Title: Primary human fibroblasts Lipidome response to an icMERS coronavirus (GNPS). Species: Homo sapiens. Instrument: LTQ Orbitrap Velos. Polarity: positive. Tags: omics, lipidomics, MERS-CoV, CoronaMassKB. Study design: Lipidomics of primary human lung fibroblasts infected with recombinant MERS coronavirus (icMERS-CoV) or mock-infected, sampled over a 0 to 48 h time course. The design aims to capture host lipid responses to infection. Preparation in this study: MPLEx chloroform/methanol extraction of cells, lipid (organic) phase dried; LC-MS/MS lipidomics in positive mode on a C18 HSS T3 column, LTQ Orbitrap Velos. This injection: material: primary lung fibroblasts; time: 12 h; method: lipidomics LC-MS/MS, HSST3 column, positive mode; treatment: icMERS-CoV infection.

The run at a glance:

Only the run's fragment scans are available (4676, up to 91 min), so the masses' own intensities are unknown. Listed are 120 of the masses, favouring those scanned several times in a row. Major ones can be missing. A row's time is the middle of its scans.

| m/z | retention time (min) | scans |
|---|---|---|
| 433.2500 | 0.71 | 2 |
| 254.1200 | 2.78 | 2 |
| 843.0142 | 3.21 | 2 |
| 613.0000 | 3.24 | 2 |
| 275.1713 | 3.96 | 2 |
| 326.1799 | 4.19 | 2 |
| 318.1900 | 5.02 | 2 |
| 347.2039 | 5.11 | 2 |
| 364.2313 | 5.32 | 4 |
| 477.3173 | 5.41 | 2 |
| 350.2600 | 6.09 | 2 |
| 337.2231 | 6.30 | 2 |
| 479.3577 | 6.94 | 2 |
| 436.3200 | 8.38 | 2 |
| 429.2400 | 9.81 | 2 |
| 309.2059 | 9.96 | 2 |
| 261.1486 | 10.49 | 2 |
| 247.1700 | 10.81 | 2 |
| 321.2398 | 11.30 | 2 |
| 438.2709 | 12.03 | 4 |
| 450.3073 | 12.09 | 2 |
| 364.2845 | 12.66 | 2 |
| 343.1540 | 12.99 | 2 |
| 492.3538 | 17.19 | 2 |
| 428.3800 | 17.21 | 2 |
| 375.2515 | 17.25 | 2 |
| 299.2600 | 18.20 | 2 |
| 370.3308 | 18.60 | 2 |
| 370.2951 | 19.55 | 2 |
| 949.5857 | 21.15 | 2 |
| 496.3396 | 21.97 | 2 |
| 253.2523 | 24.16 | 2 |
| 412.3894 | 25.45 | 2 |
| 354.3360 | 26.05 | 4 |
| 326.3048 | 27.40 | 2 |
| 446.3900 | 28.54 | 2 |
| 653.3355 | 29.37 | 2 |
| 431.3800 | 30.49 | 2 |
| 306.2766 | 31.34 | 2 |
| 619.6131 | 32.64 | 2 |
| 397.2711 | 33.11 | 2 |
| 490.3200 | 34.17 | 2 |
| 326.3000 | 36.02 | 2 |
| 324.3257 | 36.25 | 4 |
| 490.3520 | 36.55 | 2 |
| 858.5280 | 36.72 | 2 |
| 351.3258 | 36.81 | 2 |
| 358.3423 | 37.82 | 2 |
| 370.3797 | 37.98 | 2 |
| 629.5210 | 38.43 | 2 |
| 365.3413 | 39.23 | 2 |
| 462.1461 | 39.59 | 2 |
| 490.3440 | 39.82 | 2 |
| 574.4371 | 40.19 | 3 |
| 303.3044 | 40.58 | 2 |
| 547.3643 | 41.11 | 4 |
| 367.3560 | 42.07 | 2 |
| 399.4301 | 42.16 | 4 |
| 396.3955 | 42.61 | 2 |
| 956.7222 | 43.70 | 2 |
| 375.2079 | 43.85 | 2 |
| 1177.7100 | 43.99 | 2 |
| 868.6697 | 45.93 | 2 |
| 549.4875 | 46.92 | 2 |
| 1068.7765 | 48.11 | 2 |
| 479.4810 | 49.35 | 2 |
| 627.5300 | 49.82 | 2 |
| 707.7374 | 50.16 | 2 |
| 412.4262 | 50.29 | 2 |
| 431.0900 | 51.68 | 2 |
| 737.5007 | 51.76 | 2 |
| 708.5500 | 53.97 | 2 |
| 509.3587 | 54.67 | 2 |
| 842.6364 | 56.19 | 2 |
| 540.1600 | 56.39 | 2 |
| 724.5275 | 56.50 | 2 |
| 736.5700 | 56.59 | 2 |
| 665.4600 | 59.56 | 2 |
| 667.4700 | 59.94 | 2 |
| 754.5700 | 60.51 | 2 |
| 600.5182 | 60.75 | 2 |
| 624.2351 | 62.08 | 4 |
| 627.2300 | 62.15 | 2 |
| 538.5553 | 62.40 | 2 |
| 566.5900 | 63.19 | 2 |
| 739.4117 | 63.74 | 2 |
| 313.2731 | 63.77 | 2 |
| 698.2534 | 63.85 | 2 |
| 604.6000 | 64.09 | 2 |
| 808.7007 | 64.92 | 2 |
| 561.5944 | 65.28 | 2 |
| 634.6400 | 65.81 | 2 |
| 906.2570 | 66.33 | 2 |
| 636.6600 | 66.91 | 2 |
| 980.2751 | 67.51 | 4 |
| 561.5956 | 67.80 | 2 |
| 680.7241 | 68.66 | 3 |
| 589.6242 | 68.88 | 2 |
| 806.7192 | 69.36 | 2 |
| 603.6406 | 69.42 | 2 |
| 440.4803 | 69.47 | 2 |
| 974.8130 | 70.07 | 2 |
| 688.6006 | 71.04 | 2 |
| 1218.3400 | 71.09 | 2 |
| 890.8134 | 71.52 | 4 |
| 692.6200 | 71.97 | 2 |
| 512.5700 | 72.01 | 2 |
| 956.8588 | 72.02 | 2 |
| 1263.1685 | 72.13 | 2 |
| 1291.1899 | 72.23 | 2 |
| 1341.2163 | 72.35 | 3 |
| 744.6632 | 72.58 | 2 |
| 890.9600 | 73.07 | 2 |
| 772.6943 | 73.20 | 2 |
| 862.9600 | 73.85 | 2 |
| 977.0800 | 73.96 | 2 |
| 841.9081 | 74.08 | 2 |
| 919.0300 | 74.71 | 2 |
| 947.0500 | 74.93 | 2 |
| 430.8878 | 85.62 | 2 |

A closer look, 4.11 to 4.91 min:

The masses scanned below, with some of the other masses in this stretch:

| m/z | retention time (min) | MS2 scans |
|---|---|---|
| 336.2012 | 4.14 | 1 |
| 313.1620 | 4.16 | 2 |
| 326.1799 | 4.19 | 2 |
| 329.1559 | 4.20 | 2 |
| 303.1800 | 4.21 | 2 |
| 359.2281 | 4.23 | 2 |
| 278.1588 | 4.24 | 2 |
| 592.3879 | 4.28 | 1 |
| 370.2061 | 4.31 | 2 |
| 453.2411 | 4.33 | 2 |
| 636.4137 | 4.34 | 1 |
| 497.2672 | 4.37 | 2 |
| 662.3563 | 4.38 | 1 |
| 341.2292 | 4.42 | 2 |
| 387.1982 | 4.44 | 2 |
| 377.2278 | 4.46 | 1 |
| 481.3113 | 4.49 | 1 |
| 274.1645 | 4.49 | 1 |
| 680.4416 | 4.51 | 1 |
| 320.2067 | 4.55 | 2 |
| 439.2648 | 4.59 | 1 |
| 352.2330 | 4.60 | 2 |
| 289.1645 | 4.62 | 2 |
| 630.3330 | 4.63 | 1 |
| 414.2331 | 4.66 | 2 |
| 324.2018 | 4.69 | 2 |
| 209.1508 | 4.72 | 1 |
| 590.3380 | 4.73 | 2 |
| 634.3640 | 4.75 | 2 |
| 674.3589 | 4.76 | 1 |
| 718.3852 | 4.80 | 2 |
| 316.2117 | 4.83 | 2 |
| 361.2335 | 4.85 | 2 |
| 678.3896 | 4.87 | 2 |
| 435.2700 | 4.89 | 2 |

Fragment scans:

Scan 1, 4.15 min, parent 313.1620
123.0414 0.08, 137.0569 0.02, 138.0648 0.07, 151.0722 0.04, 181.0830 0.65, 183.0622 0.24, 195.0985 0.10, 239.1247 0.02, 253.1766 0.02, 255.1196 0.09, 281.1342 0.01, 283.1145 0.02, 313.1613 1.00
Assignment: C14H26NaO6+; most likely C14H26O6 as [M+Na]+. No structure assigned.
Peak formulas, by exact mass:
- m/z 123.0414 C5H8NaO2+
- m/z 151.0722 C7H12NaO2+
- m/z 181.0830 C8H14NaO3+
- m/z 183.0622 C7H12NaO4+
- m/z 195.0985 C9H16NaO3+
- m/z 255.1196 C11H20NaO5+
- m/z 313.1613 C14H26NaO6+ precursor

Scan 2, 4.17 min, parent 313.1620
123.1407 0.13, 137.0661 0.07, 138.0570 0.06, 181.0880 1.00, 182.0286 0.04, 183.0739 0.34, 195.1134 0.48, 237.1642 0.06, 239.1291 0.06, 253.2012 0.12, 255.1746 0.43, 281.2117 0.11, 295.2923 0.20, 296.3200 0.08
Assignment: Tentative composition C14H26NaO6+. A better scan would help confirm this. Much of the strong signal is not assigned to this ion.

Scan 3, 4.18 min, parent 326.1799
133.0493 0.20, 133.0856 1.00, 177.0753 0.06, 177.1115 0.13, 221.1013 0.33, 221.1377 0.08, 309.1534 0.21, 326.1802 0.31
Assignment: [M+NH4]+ of C13H24O8; best candidate, uncertain: 1,3,6,9,12,15,18-heptaoxacycloicosan-2-one, O=C1OCCOCCOCCOCCOCCOCCO1.
Peak formulas, by exact mass:
- m/z 133.0493 C5H9O4+
- m/z 133.0856 C6H13O3+
- m/z 177.0753 C7H13O5+
- m/z 177.1115 C8H17O4+
- m/z 221.1013 C9H17O6+
- m/z 221.1377 C10H21O5+
- m/z 309.1534 C13H25O8+
- m/z 326.1802 C13H28NO8+ precursor
Candidates for C13H24O8 [M+NH4]+, with the chance of each:
- 1,3,6,9,12,15,18-heptaoxacycloicosan-2-one, O=C1OCCOCCOCCOCCOCCOCCO1, p=70%
- 1,4,7,10,13,16-hexaoxacyclooctadecane-2-carboxylic acid, O=C(O)C1COCCOCCOCCOCCOCCO1, p=5%
- none of these, p=25%

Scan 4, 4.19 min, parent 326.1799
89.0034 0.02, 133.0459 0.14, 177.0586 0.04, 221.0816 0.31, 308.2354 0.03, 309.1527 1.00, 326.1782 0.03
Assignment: [M+NH4]+ of C13H24O8; best candidate, uncertain: 1,3,6,9,12,15,18-heptaoxacycloicosan-2-one, O=C1OCCOCCOCCOCCOCCOCCO1. A better scan would help confirm this.
Peak formulas, by exact mass:
- m/z 309.1527 C13H25O8+
- m/z 326.1782 C13H28NO8+ precursor
Candidates for C13H24O8 [M+NH4]+, with the chance of each:
- 1,3,6,9,12,15,18-heptaoxacycloicosan-2-one, O=C1OCCOCCOCCOCCOCCOCCO1, p=64%
- 1,4,7,10,13,16-hexaoxacyclooctadecane-2-carboxylic acid, O=C(O)C1COCCOCCOCCOCCOCCO1, p=5%
- none of these, p=31%

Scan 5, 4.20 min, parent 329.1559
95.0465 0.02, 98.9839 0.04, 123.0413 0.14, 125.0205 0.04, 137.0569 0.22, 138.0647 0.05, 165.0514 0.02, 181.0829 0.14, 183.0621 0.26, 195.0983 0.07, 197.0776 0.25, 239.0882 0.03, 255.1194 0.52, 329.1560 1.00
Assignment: Ranked ion formulas (unconfirmed): C14H26NaO7+, score 0.15. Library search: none.

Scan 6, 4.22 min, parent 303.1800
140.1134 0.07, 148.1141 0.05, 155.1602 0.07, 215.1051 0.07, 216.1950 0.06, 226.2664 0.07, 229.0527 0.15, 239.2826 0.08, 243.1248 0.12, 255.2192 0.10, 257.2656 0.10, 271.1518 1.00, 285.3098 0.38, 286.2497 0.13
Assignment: Tentative composition C15H27O6+.
Peak formulas, by exact mass:
- m/z 215.1051 C14H15O2+
- m/z 271.1518 C14H23O5+

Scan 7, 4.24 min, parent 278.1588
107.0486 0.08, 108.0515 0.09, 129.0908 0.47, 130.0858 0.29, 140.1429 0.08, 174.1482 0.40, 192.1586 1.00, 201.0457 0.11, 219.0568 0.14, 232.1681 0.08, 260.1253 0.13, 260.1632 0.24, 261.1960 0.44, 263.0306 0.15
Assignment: Precursor loses C3H2O3 to 192.1586. Small ions: 140.1429 C9H18N+. No formula scored well. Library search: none.

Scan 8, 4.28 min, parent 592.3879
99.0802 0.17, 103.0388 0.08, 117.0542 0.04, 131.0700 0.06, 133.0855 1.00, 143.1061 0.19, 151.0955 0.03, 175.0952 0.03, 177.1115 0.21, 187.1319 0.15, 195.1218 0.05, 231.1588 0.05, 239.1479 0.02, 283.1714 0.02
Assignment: Tentative composition C26H58NO13+.
Peak formulas, by exact mass:
- m/z 99.0802 C6H11O+
- m/z 103.0388 C4H7O3+
- m/z 131.0700 C6H11O3+
- m/z 133.0855 C6H13O3+
- m/z 143.1061 C8H15O2+
- m/z 177.1115 C8H17O4+
- m/z 187.1319 C10H19O3+
- m/z 195.1218 C8H19O5+
- m/z 231.1588 C12H23O4+
Candidates for C26H54O13 [M+NH4]+, with the chance of each:
- OCCOCCOCCOCCOCCOCCCCOCCOCCOCCOCCOCCOCCO, p=15%
- none of these, p=85%

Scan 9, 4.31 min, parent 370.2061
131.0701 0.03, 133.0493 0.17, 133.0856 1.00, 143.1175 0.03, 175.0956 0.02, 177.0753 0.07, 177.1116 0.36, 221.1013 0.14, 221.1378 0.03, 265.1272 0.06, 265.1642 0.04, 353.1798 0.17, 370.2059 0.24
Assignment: Precursor loses NH3 to 353.1798. Ranked ion formulas (unconfirmed): C15H32NO9+, score 0.82. Top candidate: [M+NH4]+ of C15H28O9. If C15H32NO9+: assigned ions: 353.1798 C15H29O9+, 265.1642 C12H25O6+, 265.1272 C11H21O7+, 221.1013 C9H17O6+, 177.1116 C8H17O4+, 177.0753 C7H13O5+, 133.0856 C6H13O3+, 133.0493 C5H9O4+. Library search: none.

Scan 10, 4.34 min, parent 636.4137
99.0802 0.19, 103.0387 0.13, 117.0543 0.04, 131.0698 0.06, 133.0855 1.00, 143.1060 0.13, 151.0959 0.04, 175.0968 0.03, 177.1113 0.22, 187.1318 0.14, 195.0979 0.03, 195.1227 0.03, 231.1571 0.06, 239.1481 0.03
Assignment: Tentative composition C28H62NO14+.
Peak formulas, by exact mass:
- m/z 99.0802 C6H11O+
- m/z 103.0387 C4H7O3+
- m/z 131.0698 C6H11O3+
- m/z 133.0855 C6H13O3+
- m/z 143.1060 C8H15O2+
- m/z 151.0959 C6H15O4+
- m/z 177.1113 C8H17O4+
- m/z 187.1318 C10H19O3+
- m/z 231.1571 C12H23O4+
Candidates for C28H58O14 [M+NH4]+, with the chance of each:
- OCCOCCOCCOCCOCCOCCOCCCCOCCOCCOCCOCCOCCOCCO (in silico), p=8%
- OCCOCCOCCOCCOCCOCCCCOCCOCCOCCOCCOCCOCCOCCO (in silico), p=3%
- none of these, p=89%

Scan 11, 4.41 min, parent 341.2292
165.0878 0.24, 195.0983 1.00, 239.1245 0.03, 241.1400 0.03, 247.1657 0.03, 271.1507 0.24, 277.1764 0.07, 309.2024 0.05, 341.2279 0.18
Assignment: Ranked ion formulas (unconfirmed): C17H34NaO5+, score 0.13. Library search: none.

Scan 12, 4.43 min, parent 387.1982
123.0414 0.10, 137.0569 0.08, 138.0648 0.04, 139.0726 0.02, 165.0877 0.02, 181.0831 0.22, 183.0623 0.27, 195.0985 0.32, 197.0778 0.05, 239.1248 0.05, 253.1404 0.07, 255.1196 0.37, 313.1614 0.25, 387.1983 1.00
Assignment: C17H32NaO8+; most likely C17H32O8 as [M+Na]+. No structure assigned.
Peak formulas, by exact mass:
- m/z 123.0414 C5H8NaO2+
- m/z 137.0569 C6H10NaO2+
- m/z 139.0726 C6H12NaO2+
- m/z 165.0877 C8H14NaO2+
- m/z 181.0831 C8H14NaO3+
- m/z 183.0623 C7H12NaO4+
- m/z 195.0985 C9H16NaO3+
- m/z 197.0778 C8H14NaO4+
- m/z 239.1248 C11H20NaO4+
- m/z 253.1404 C12H22NaO4+
- m/z 255.1196 C11H20NaO5+
- m/z 313.1614 C14H26NaO6+
- m/z 387.1983 C17H32NaO8+ precursor

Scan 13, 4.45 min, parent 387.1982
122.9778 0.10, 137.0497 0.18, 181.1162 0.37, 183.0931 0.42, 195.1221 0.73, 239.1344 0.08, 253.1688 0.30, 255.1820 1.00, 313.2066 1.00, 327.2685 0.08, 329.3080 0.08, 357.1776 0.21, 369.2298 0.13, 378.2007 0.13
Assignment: Tentative composition C17H32NaO8+. A better scan would help confirm this. Much of the strong signal is not assigned to this ion.

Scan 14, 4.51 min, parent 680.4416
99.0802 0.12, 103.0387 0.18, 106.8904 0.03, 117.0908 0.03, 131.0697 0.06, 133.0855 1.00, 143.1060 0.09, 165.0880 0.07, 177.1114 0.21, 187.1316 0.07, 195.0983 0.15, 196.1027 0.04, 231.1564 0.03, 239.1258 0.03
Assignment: Tentative composition C30H66NO15+.
Peak formulas, by exact mass:
- m/z 99.0802 C6H11O+
- m/z 103.0387 C4H7O3+
- m/z 131.0697 C6H11O3+
- m/z 133.0855 C6H13O3+
- m/z 143.1060 C8H15O2+
- m/z 177.1114 C8H17O4+
- m/z 187.1316 C10H19O3+

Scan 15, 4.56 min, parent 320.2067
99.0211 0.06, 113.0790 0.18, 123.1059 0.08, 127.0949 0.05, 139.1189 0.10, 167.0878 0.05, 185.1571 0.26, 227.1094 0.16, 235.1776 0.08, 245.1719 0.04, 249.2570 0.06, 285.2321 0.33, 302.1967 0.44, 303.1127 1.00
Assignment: Composition C15H30NO6+; not identified further. A better scan would help confirm this. Much of the strong signal is not assigned to this ion.

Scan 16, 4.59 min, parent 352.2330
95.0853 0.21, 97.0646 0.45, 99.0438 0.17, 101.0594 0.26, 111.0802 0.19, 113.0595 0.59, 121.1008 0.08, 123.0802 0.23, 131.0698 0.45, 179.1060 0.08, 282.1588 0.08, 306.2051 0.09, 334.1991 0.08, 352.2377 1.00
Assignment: Ranked ion formulas (unconfirmed): C16H34NO7+, score 0.62. If C16H34NO7+: fragments: 179.1060 C11H15O2+, 131.0698 C6H11O3+, 123.0802 C8H11O+, 121.1008 C9H13+, 113.0595 C6H9O2+, 111.0802 C7H11O+, 101.0594 C5H9O2+, 99.0438 C5H7O2+, 97.0646 C6H9O+, 95.0853 C7H11+. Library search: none.

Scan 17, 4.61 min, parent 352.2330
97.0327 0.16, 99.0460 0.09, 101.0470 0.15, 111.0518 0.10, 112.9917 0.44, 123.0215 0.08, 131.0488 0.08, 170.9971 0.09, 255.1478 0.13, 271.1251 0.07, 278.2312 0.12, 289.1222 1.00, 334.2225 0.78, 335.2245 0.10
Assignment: Composition C16H34NO7+; not identified further. A better scan would help confirm this. Much of the strong signal is not assigned to this ion.

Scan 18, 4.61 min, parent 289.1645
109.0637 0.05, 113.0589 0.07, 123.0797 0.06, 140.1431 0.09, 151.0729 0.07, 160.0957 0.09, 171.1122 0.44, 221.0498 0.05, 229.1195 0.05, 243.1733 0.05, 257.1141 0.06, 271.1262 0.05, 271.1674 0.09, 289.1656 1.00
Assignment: Tentative composition C14H25O6+. The call may need more than this one scan.

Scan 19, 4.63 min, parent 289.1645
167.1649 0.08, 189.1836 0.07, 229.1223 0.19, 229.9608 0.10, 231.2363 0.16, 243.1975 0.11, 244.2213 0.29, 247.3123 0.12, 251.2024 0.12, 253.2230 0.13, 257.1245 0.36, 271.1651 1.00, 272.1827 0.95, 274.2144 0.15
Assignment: Tentative composition C14H25O6+. The call may need more than this one scan. Much of the strong signal is not assigned to this ion.

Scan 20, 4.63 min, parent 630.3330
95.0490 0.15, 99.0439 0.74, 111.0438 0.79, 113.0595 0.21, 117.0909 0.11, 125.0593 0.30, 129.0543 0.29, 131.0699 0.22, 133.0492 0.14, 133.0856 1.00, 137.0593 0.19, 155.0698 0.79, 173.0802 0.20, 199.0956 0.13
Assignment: Ranked ion formulas (unconfirmed): C27H52NO15+, score 0.34. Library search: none.

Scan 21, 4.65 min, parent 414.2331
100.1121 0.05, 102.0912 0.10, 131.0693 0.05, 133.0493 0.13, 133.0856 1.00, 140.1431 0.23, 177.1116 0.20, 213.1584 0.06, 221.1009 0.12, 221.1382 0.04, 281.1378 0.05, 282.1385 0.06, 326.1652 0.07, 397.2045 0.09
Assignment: Small ions: 140.1431 C9H18N+. No formula scored well. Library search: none.

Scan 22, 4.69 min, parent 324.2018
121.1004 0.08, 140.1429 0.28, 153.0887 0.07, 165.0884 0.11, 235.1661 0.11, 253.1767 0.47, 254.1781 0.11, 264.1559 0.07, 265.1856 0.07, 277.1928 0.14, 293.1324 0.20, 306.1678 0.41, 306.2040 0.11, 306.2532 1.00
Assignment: Small ions: 140.1429 C9H18N+, 121.1004 C9H13+. No formula scored well. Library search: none.

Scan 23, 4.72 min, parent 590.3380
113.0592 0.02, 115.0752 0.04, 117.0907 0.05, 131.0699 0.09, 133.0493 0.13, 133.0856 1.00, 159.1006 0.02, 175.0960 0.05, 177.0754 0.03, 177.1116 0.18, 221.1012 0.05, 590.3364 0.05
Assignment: C25H52NO14+; most likely C25H48O14 as [M+NH4]+. No structure assigned.
Peak formulas, by exact mass:
- m/z 117.0907 C6H13O2+
- m/z 131.0699 C6H11O3+
- m/z 133.0493 C5H9O4+
- m/z 133.0856 C6H13O3+
- m/z 175.0960 C8H15O4+
- m/z 177.1116 C8H17O4+
- m/z 221.1012 C9H17O6+
- m/z 590.3364 C25H52NO14+ precursor
Candidates, with the chance of each:
- C=COCCOCCOCCOCCOCCOCCOCCOCCOCCOCCOCCOC(=O)O as [M+NH4]+ (in silico), p=7%
- NCCOCCOCCOCCOCCOCCOCCOCCOCCOCCOCCOCCOC(=O)O as [M+H]+, p=6%
- C=COC(=O)OCCOCCOCCOCCOCCOCCOCCOCCOCCOCCOCCO as [M+NH4]+ (in silico), p=4%
- none of these, p=83%

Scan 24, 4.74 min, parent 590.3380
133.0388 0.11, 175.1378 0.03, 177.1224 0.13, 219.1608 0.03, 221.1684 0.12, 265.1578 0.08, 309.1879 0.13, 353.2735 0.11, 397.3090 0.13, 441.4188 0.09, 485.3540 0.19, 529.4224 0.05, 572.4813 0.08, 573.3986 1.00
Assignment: Composition C25H52NO14+; not identified further. A better scan would help confirm this. Much of the strong signal is not assigned to this ion.

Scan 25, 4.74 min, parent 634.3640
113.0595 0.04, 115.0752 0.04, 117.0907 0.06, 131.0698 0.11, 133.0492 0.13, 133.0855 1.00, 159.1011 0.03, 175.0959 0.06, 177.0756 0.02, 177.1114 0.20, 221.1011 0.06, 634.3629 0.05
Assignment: C27H56NO15+; most likely C27H52O15 as [M+NH4]+. No structure assigned.
Peak formulas, by exact mass:
- m/z 115.0752 C6H11O2+
- m/z 117.0907 C6H13O2+
- m/z 131.0698 C6H11O3+
- m/z 133.0492 C5H9O4+
- m/z 133.0855 C6H13O3+
- m/z 175.0959 C8H15O4+
- m/z 177.1114 C8H17O4+
- m/z 221.1011 C9H17O6+
- m/z 634.3629 C27H56NO15+ precursor
Candidates for C27H52O15 [M+NH4]+, with the chance of each:
- C=COCCOCCOCCOCCOCCOCCOCCOCCOCCOCCOCCOCCOC(=O)O (in silico), p=9%
- CC(=O)OCCOCCOCCOCCOCCOCCOCCOCCOCCOCCOCCOCCC(=O)O, p=3%
- C=COC(=O)OCCOCCOCCOCCOCCOCCOCCOCCOCCOCCOCCOCCO (in silico), p=3%
- none of these, p=85%

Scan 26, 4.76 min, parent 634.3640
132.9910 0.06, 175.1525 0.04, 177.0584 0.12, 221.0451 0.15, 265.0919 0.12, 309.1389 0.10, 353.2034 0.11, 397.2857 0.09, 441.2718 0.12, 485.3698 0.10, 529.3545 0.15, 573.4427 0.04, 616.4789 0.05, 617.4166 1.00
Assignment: Composition C27H56NO15+; not identified further. A better scan would help confirm this. Much of the strong signal is not assigned to this ion.

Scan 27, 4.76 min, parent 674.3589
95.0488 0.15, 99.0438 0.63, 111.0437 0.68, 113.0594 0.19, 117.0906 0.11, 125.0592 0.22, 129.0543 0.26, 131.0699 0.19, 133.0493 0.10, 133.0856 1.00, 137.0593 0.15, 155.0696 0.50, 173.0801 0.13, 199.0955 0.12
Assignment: C29H56NO16+; most likely C29H52O16 as [M+NH4]+. No structure assigned.
Peak formulas, by exact mass:
- m/z 95.0488 C6H7O+
- m/z 99.0438 C5H7O2+
- m/z 111.0437 C6H7O2+
- m/z 113.0594 C6H9O2+
- m/z 117.0906 C6H13O2+
- m/z 125.0592 C7H9O2+
- m/z 129.0543 C6H9O3+
- m/z 131.0699 C6H11O3+
- m/z 133.0493 C5H9O4+
- m/z 133.0856 C6H13O3+
- m/z 137.0593 C8H9O2+
- m/z 155.0696 C8H11O3+
- m/z 173.0801 C8H13O4+
- m/z 199.0955 C10H15O4+

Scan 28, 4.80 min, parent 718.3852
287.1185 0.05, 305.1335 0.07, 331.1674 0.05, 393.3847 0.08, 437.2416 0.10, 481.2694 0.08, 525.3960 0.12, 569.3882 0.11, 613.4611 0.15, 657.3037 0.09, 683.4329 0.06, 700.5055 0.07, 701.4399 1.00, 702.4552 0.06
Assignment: Tentative composition C31H60NO17+. A better scan would help confirm this. Much of the strong signal is not assigned to this ion.

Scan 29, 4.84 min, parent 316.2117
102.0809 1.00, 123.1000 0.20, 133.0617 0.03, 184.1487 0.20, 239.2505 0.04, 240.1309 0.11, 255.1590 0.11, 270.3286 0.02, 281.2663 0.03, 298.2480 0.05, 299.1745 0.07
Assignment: Composition C16H30NO5+; not identified further. A better scan would help confirm this. Much of the strong signal is not assigned to this ion.

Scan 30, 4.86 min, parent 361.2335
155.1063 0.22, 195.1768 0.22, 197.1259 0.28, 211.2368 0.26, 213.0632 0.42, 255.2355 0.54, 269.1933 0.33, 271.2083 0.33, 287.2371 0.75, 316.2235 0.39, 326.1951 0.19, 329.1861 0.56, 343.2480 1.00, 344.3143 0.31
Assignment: Precursor loses H2O + NH3 to 326.1951. No formula scored well. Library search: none.

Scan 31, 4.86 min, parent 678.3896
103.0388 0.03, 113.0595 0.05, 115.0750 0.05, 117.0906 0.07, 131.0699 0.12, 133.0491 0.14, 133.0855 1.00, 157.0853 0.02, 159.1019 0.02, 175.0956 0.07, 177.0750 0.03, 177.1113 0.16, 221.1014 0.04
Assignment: C29H60NO16+; most likely C29H56O16 as [M+NH4]+. No structure assigned.
Peak formulas, by exact mass:
- m/z 113.0595 C6H9O2+
- m/z 115.0750 C6H11O2+
- m/z 117.0906 C6H13O2+
- m/z 131.0699 C6H11O3+
- m/z 133.0491 C5H9O4+
- m/z 133.0855 C6H13O3+
- m/z 175.0956 C8H15O4+
- m/z 177.1113 C8H17O4+
- m/z 221.1014 C9H17O6+
Candidates for C29H56O16 [M+NH4]+, with the chance of each:
- C=COCCOCCOCCOCCOCCOCCOCCOCCOCCOCCOCCOCCOCCOC(=O)O (in silico), p=7%
- CC(C)(C)OC(=O)COCCOCCOCCOCCOCCOCCOCCOCCOCCOCCOCCOC(=O)O (in silico), p=5%
- none of these, p=88%

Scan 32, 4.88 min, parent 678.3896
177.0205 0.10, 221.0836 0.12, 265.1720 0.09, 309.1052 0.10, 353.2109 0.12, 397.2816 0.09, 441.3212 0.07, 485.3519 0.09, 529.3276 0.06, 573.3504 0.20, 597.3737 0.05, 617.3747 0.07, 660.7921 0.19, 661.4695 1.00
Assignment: Composition C29H60NO16+; not identified further. A better scan would help confirm this. Much of the strong signal is not assigned to this ion.

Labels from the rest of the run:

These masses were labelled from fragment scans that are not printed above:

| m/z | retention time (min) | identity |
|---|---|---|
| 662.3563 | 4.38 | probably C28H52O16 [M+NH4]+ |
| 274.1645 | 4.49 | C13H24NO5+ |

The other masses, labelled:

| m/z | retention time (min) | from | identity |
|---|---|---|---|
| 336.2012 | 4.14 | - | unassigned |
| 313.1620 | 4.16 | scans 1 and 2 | probably C14H26O6 [M+Na]+ |
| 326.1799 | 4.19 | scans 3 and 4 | tentatively 1,3,6,9,12,15,18-heptaoxacycloicosan-2-one, C13H24O8 [M+NH4]+, usually a lab contaminant |
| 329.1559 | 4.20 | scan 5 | unassigned |
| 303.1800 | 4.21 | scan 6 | tentatively C15H27O6+ |
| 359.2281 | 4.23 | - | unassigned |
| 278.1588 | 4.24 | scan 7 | unassigned |
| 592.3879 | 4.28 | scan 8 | tentatively C26H58NO13+ |
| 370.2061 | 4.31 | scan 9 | unassigned |
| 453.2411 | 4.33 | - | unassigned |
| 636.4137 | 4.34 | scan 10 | tentatively C28H62NO14+ |
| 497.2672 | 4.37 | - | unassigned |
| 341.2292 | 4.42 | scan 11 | unassigned |
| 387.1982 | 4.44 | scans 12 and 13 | probably C17H32O8 [M+Na]+ |
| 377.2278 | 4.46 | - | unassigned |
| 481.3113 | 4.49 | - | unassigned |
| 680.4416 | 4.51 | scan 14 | tentatively C30H66NO15+ |
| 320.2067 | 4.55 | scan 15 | probably C15H30NO6+ (the spectrum may be mixed) |
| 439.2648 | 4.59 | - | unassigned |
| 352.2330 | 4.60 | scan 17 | probably C16H34NO7+ (the spectrum may be mixed) |
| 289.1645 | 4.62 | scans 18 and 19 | tentatively C14H25O6+ |
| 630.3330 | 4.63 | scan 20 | unassigned |
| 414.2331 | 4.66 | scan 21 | unassigned |
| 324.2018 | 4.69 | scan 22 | unassigned |
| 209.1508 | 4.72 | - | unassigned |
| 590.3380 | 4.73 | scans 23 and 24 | probably C25H48O14 [M+NH4]+ |
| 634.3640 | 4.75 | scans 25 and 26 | probably C27H52O15 [M+NH4]+ |
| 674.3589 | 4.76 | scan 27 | probably C29H52O16 [M+NH4]+ |
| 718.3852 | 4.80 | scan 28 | tentatively C31H60NO17+ (the spectrum may be mixed) |
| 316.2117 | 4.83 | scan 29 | probably C16H30NO5+ (the spectrum may be mixed) |
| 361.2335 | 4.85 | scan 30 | unassigned |
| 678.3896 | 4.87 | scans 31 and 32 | probably C29H56O16 [M+NH4]+ |
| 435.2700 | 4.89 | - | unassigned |